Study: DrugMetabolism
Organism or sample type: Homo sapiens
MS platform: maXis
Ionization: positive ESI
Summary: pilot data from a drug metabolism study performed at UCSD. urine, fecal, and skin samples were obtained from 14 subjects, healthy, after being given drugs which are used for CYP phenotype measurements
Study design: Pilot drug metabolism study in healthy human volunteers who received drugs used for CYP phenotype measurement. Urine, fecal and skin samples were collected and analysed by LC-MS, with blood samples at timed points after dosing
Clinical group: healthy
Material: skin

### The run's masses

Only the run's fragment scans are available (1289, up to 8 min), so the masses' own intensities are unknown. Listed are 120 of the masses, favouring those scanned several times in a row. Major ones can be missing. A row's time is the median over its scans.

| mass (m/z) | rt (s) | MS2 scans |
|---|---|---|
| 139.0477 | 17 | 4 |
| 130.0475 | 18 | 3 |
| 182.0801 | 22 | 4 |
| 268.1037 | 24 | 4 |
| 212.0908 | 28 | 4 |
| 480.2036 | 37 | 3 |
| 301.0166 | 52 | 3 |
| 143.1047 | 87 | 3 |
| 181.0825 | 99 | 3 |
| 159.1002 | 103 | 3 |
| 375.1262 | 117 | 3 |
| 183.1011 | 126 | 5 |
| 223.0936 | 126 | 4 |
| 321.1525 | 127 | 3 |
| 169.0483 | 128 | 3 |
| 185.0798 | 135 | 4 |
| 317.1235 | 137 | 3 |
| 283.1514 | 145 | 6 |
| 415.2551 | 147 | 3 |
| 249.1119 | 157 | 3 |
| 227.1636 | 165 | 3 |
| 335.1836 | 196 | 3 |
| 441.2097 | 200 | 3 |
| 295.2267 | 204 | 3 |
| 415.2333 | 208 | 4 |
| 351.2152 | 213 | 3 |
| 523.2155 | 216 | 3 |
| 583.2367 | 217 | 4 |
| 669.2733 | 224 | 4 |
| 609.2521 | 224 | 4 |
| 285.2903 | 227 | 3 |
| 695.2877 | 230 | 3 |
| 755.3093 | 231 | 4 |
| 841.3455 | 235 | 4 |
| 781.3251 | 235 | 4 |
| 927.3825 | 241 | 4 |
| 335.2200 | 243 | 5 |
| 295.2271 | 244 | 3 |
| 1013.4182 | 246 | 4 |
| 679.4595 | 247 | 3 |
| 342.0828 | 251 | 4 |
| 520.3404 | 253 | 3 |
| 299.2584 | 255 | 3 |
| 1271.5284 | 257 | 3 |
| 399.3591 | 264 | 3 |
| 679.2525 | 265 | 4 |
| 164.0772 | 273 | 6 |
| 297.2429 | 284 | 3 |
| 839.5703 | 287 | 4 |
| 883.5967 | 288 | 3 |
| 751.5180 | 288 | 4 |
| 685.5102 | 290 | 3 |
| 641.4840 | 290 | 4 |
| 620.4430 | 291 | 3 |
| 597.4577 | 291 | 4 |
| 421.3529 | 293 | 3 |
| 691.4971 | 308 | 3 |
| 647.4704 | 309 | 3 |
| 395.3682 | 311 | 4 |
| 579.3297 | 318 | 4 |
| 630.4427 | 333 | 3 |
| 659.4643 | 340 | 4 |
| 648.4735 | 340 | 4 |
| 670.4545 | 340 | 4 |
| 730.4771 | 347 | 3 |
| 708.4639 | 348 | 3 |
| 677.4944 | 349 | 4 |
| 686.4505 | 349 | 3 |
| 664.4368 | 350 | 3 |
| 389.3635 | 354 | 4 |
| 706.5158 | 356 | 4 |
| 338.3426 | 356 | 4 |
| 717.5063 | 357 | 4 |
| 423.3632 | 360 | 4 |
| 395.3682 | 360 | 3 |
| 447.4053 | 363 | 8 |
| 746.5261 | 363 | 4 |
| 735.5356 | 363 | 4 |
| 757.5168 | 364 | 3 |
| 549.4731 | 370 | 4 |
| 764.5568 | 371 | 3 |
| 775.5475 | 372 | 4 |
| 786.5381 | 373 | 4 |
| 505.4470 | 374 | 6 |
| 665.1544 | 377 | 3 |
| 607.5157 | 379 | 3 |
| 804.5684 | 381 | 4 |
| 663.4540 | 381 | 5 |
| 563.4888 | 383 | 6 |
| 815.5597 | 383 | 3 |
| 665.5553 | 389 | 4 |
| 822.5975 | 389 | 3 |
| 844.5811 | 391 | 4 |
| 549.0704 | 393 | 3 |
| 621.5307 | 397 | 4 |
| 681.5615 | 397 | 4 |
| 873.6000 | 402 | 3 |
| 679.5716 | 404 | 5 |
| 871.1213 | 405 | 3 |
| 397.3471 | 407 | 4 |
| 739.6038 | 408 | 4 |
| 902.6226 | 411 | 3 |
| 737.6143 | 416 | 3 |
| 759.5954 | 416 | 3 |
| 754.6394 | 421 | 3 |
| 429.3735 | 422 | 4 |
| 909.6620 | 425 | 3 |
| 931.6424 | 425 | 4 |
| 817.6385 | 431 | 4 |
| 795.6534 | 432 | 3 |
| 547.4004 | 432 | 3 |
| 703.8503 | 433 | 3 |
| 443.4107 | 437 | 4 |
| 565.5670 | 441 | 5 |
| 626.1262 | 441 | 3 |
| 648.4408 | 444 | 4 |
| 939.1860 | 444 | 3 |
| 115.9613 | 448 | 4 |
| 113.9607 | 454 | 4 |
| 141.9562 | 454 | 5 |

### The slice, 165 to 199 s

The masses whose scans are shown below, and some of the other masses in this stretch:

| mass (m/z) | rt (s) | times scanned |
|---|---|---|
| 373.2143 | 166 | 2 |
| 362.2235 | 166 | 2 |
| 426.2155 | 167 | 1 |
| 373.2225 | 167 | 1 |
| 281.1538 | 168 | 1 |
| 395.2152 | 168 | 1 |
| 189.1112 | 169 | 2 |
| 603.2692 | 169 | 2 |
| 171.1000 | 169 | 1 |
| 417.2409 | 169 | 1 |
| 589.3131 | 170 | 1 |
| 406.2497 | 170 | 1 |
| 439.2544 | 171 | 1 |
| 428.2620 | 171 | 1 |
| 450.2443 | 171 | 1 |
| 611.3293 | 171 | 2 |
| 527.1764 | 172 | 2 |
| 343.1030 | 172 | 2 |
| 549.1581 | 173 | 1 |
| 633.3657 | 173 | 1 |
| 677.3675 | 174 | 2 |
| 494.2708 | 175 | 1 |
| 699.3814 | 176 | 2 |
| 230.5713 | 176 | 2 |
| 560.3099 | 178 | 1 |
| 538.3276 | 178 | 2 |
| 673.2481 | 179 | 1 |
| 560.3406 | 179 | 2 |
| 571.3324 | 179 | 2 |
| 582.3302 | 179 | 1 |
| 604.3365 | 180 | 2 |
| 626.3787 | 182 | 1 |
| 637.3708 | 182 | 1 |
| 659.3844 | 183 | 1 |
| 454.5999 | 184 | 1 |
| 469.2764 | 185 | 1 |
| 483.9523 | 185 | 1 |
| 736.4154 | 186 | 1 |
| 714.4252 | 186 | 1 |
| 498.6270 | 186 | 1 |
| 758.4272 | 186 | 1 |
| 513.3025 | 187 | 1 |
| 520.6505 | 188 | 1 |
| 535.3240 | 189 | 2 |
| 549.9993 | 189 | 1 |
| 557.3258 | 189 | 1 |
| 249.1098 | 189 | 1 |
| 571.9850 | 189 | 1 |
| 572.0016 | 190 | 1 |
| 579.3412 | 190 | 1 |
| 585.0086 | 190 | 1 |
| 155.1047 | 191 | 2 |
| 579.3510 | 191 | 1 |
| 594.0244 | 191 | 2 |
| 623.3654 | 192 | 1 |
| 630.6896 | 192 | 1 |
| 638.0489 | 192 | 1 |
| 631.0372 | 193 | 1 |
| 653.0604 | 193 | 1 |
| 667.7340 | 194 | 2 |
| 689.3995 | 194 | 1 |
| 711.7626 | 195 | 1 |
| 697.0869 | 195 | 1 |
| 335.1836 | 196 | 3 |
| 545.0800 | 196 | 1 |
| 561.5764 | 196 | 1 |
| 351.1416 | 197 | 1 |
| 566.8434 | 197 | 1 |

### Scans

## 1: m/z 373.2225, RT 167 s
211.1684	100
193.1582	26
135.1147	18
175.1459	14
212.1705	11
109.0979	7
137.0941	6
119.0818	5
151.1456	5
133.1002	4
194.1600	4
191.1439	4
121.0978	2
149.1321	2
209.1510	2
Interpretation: Tentatively CC1=C(CCC(C)OC2OC(CO)C(O)C(O)C2O)C(C)(C)CC(=O)C1 or a related isomer (C19H32O7, [M+H]+). Estimated probability 0.56. Class: Fatty Acyls.
Peak assignments:
- 133.1002 C10H13+
- 135.1147 C10H15+
- 137.0941 C9H13O+
- 175.1459 C13H19+
- 193.1582 C13H21O+
- 211.1684 C13H23O2+

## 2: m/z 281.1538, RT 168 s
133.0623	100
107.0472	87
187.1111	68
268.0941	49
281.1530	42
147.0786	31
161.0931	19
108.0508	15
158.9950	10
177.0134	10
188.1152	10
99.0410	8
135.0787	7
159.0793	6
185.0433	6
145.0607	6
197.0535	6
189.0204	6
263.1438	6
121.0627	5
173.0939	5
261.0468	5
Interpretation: Best ion formula, uncertain: C19H21O2+.

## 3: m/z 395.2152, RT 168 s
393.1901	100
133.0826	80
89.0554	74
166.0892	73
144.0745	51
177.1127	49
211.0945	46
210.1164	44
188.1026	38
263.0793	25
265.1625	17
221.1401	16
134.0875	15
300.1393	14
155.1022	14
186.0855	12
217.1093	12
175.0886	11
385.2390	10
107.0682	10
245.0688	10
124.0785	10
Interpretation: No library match. No confident formula. By mass alone: 144.0745 C5H10N3O2+, 107.0682 C4H11O3+.

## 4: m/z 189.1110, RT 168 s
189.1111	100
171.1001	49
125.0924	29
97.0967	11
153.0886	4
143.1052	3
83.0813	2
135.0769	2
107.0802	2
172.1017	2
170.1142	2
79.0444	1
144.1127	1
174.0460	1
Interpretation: Azelaic acid, C9H16O4, [M+H]+, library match (level 2). SMILES O=C(O)CCCCCCCC(=O)O. Compound class: Fatty Acyls.
Peak assignments:
- 143.1052 C8H15O2+ loss of CH2O2
- 171.1001 C9H15O3+ loss of H2O
- 189.1111 C9H17O4+ precursor

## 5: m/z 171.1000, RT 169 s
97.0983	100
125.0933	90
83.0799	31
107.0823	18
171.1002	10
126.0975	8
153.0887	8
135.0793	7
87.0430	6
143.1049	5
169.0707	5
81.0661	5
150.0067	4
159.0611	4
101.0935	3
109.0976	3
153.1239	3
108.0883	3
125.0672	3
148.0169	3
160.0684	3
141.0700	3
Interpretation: Elutes with scan 4, and the two masses fit one molecule, C9H16O4, as [M+H]+ there and [M+H-H2O]+ here. So this ion is probably C9H15O3+.

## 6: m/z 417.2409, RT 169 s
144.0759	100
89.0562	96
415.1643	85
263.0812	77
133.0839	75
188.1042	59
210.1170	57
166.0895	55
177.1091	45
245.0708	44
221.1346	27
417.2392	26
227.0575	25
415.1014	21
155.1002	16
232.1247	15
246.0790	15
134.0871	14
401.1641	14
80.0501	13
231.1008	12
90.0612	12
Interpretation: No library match. No confident formula. By mass alone: 80.0501 C5H6N+.

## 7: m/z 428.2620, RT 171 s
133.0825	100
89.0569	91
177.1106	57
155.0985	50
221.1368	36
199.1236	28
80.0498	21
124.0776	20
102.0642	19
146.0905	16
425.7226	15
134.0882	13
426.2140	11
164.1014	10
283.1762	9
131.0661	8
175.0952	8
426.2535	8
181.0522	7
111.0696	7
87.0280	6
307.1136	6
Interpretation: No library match. No confident formula. By mass alone: 102.0642 C3H8N3O+, 80.0498 C5H6N+.

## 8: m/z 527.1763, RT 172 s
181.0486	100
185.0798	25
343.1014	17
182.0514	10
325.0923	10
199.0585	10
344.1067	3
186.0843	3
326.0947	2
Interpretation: Tentatively COc1cc(C(=O)OCC2OC(Oc3cc(OC)c(OC)c(OC)c3)C(O)C(O)C2O)cc(OC)c1O or a related isomer (C24H30O13, [M+H]+). Estimated probability 0.53. Class: Tannins.
Structure candidates for C24H30O13 [M+H]+, most likely first:
- COc1cc(C(=O)OCC2OC(Oc3cc(OC)c(OC)c(OC)c3)C(O)C(O)C2O)cc(OC)c1O, p=0.12
- COc1cc(OC)c(OC2OC(COC(=O)c3cc(OC)c(O)c(OC)c3)C(O)C(O)C2O)c(OC)c1 (in silico), p=0.04
- not listed, p=0.84
Peak assignments:
- 181.0486 C9H9O4+
- 185.0798 C9H13O4+
- 199.0585 C9H11O5+
- 325.0923 C15H17O8+
- 343.1014 C15H19O9+

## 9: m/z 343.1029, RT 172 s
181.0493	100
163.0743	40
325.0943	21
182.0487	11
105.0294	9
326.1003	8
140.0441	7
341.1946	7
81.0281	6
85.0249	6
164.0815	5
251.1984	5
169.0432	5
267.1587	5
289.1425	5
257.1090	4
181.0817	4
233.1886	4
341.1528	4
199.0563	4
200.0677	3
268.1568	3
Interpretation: Best ion formula, uncertain: C15H19O9+. This scan alone may not settle the call. Estimated probability 0.77.
Peak assignments:
- 163.0743 C10H11O2+
- 181.0493 C9H9O4+

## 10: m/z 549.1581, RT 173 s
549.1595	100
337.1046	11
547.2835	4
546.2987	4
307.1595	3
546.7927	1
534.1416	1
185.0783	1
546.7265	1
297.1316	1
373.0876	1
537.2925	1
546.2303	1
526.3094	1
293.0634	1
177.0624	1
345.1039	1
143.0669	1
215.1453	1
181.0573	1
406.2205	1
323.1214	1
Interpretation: Comes out with scan 8, and together they fit one molecule, C24H30O13, as [M+H]+ there and [M+Na]+ here. The ion is then C24H30NaO13+.

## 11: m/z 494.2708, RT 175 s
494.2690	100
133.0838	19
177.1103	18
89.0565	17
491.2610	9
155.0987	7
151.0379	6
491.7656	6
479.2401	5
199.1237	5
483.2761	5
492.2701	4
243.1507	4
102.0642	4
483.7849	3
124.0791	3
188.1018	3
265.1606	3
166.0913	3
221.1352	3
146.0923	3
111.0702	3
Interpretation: Best ion formula, uncertain: C26H40NO8+. This ion alone may not settle the call.

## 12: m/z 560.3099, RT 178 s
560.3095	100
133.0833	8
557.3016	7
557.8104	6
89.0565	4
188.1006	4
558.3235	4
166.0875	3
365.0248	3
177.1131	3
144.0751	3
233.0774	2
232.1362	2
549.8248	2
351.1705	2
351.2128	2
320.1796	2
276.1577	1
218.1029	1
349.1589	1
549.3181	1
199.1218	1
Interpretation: Best ion formula, uncertain: C27H46NO11+. This scan alone may not settle the call.

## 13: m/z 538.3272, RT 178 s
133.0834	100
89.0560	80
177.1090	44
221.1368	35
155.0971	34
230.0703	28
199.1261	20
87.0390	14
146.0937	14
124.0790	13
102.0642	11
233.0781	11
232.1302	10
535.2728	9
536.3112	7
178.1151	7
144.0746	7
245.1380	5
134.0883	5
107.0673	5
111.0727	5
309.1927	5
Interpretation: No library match. No confident formula. By mass alone: 144.0746 C5H10N3O2+, 102.0642 C3H8N3O+.

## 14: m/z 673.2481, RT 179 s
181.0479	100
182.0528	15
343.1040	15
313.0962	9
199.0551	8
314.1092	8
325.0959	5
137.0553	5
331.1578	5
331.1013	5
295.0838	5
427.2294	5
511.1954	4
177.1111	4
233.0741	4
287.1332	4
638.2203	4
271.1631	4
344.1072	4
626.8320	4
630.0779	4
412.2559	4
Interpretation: C34H41O14+; most likely C34H40O14 as [M+H]+. No structure assigned. Estimated probability 0.81.
Peak assignments:
- 177.1111 C8H17O4+
- 181.0479 C9H9O4+
- 287.1332 C10H23O9+
- 331.1013 C14H19O9+
- 331.1578 C12H27O10+
- 343.1040 C15H19O9+
- 511.1954 C28H31O9+

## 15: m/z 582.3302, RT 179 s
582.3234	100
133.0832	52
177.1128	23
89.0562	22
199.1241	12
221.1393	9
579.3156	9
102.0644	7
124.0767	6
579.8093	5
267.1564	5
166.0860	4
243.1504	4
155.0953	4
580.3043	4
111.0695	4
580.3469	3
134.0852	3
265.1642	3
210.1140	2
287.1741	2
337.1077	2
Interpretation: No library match. No confident formula. By mass alone: 124.0767 C7H10NO+, 102.0644 C3H8N3O+.

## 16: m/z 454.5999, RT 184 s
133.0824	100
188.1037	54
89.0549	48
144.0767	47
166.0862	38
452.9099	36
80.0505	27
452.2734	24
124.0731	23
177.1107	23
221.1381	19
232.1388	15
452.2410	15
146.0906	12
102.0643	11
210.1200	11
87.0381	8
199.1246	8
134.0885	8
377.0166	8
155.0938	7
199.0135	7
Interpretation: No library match. No confident formula. By mass alone: 102.0643 C3H8N3O+, 80.0505 C5H6N+.

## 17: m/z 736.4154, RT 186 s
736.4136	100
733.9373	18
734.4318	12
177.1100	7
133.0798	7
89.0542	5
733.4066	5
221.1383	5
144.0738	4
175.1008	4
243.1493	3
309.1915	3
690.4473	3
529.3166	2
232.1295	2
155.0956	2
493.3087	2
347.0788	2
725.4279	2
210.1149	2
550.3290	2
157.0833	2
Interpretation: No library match. No confident formula.

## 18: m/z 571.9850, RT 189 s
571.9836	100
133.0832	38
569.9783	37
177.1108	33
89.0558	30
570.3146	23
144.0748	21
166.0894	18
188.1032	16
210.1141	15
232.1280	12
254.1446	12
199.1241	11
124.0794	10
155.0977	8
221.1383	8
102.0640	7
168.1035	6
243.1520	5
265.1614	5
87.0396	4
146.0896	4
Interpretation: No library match. No confident formula. By mass alone: 144.0748 C5H10N3O2+, 102.0640 C3H8N3O+.

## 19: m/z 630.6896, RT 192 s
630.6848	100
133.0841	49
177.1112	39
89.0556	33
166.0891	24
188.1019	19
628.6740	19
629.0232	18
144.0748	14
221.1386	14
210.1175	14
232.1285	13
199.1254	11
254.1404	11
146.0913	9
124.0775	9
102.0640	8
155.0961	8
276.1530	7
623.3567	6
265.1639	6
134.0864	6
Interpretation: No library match. No confident formula. By mass alone: 144.0748 C5H10N3O2+.

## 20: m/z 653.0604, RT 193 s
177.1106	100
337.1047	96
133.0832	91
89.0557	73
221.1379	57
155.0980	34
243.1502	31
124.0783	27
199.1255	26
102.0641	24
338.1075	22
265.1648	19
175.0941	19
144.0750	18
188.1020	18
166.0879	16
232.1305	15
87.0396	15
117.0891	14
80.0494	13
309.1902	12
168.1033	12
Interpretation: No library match. No confident formula. By mass alone: 102.0641 C3H8N3O+, 80.0494 C5H6N+.

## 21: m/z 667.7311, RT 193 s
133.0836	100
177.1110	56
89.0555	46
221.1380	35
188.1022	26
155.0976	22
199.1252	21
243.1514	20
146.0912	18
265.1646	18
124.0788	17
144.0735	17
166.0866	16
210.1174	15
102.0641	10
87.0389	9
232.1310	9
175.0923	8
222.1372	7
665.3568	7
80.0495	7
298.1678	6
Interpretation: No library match. No confident formula. By mass alone: 102.0641 C3H8N3O+, 80.0495 C5H6N+.

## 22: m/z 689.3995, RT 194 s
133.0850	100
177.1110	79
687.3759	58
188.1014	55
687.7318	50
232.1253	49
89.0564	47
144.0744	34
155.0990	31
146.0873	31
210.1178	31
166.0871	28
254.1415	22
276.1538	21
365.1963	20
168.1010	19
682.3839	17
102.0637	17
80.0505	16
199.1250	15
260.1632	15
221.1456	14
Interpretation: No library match. No confident formula. By mass alone: 144.0744 C5H10N3O2+, 80.0505 C5H6N+.

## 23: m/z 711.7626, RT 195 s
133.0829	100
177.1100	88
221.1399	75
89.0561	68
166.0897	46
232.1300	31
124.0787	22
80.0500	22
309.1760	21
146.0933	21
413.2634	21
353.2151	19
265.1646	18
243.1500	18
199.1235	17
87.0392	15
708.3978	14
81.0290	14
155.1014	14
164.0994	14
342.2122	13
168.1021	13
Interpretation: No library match. No confident formula. By mass alone: 80.0500 C5H6N+.

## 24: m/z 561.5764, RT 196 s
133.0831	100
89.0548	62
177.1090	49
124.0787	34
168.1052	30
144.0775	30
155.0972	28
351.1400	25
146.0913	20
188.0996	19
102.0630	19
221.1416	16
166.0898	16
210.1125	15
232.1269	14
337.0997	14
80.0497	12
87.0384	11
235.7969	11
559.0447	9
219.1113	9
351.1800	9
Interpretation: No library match. No confident formula. By mass alone: 80.0497 C5H6N+.

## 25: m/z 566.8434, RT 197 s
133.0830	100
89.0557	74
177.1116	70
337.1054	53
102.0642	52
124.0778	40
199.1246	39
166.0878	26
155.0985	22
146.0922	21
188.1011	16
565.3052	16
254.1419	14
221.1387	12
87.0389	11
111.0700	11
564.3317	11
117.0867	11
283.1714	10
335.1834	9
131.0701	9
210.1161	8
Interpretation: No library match. No confident formula. By mass alone: 102.0642 C3H8N3O+.

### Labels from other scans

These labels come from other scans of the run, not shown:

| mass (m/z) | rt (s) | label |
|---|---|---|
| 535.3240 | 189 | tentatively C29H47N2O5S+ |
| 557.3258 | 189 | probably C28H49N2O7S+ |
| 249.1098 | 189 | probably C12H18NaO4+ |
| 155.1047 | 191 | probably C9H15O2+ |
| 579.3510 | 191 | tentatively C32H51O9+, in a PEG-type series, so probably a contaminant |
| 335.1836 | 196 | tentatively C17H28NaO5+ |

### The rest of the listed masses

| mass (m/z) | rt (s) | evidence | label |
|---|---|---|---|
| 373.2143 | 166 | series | likely a PEG-type polymer or detergent, in a series with steps of C2H4O |
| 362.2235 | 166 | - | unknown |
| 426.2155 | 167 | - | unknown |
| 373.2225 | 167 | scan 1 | tentatively CC1=C(CCC(C)OC2OC(CO)C(O)C(O)C2O)C(C)(C)CC(=O)C1 or an isomer, C19H32O7 [M+H]+ |
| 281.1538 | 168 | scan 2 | tentatively C19H21O2+ |
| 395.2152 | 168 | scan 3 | unknown |
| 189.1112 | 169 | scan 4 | putatively Azelaic acid, C9H16O4 [M+H]+ |
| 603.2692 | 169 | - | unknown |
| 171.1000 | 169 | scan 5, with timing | probably [M+H-H2O]+ of the molecule that gives 189.1112 (putatively Azelaic acid) |
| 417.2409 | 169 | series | likely a PEG-type polymer or detergent, in a series with steps of C2H4O |
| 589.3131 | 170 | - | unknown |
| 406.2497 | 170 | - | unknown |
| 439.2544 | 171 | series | likely a PEG-type polymer or detergent, in a series with steps of C2H4O |
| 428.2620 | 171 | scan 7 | unknown |
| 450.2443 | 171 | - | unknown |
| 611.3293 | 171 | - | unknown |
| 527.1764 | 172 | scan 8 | tentatively COc1cc(C(=O)OCC2OC(Oc3cc(OC)c(OC)c(OC)c3)C(O)C(O)C2O)cc(OC)c1O or an isomer, C24H30O13 [M+H]+ |
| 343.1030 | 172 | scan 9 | tentatively C15H19O9+ |
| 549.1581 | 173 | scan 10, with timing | probably [M+Na]+ of the molecule that gives 527.1764 (C24H30O13) |
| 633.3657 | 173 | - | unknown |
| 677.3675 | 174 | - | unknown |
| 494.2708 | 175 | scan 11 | tentatively C26H40NO8+ |
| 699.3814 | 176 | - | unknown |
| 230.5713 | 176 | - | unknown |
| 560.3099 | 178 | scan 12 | tentatively C27H46NO11+, in a PEG-type series, so probably a contaminant |
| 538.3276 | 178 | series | likely a PEG-type polymer or detergent, in a series with steps of C2H4O |
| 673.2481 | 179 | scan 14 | probably C34H40O14 [M+H]+ |
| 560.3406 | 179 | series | likely a PEG-type polymer or detergent, in a series with steps of C2H4O |
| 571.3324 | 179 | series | likely a PEG-type polymer or detergent, in a series with steps of C2H4O |
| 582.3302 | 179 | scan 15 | unknown |
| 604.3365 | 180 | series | likely a PEG-type polymer or detergent, in a series with steps of C2H4O |
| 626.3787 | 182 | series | likely a PEG-type polymer or detergent, in a series with steps of C2H4O |
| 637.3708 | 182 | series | likely a PEG-type polymer or detergent, in a series with steps of C2H4O |
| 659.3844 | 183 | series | likely a PEG-type polymer or detergent, in a series with steps of C2H4O |
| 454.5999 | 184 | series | likely a PEG-type polymer or detergent, in a series with steps of C2H4O |
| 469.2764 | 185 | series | likely a PEG-type polymer or detergent, in a series with steps of C2H4O |
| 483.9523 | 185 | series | likely a PEG-type polymer or detergent, in a series with steps of C2H4O |
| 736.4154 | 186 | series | likely a PEG-type polymer or detergent, in a series with steps of C2H4O |
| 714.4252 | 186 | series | likely a PEG-type polymer or detergent, in a series with steps of C2H4O |
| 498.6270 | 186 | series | likely a PEG-type polymer or detergent, in a series with steps of C2H4O |
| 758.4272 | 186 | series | likely a PEG-type polymer or detergent, in a series with steps of C2H4O |
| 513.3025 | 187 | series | likely a PEG-type polymer or detergent, in a series with steps of C2H4O |
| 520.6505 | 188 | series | likely a PEG-type polymer or detergent, in a series with steps of C2H4O |
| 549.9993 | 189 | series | likely a PEG-type polymer or detergent, in a series with steps of C2H4O |
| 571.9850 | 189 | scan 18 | unknown |
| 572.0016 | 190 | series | likely a PEG-type polymer or detergent, in a series with steps of C2H4O |
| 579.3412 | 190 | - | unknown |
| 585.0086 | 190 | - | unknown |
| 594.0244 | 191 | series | likely a PEG-type polymer or detergent, in a series with steps of C2H4O |
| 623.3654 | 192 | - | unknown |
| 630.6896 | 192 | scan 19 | unknown |
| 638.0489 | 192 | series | likely a PEG-type polymer or detergent, in a series with steps of C2H4O |
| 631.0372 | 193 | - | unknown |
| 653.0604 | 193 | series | likely a PEG-type polymer or detergent, in a series with steps of C2H4O |
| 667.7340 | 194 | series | likely a PEG-type polymer or detergent, in a series with steps of C2H4O |
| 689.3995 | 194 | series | likely a PEG-type polymer or detergent, in a series with steps of C2H4O |
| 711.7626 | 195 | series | likely a PEG-type polymer or detergent, in a series with steps of C2H4O |
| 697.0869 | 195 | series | likely a PEG-type polymer or detergent, in a series with steps of C2H4O |
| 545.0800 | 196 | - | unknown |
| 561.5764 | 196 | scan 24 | unknown |
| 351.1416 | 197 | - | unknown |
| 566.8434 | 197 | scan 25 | unknown |

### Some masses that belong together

- At 169 s, 2 masses probably come from one molecule, putatively Azelaic acid (C9H16O4): 189.1112 [M+H]+ and 171.1000 [M+H-H2O]+.
- At 172 s, 2 masses probably come from one molecule, tentatively COc1cc(C(=O)OCC2OC(Oc3cc(OC)c(OC)c(OC)c3)C(O)C(O)C2O)cc(OC)c1O or an isomer (C24H30O13): 527.1764 [M+H]+ and 549.1581 [M+Na]+.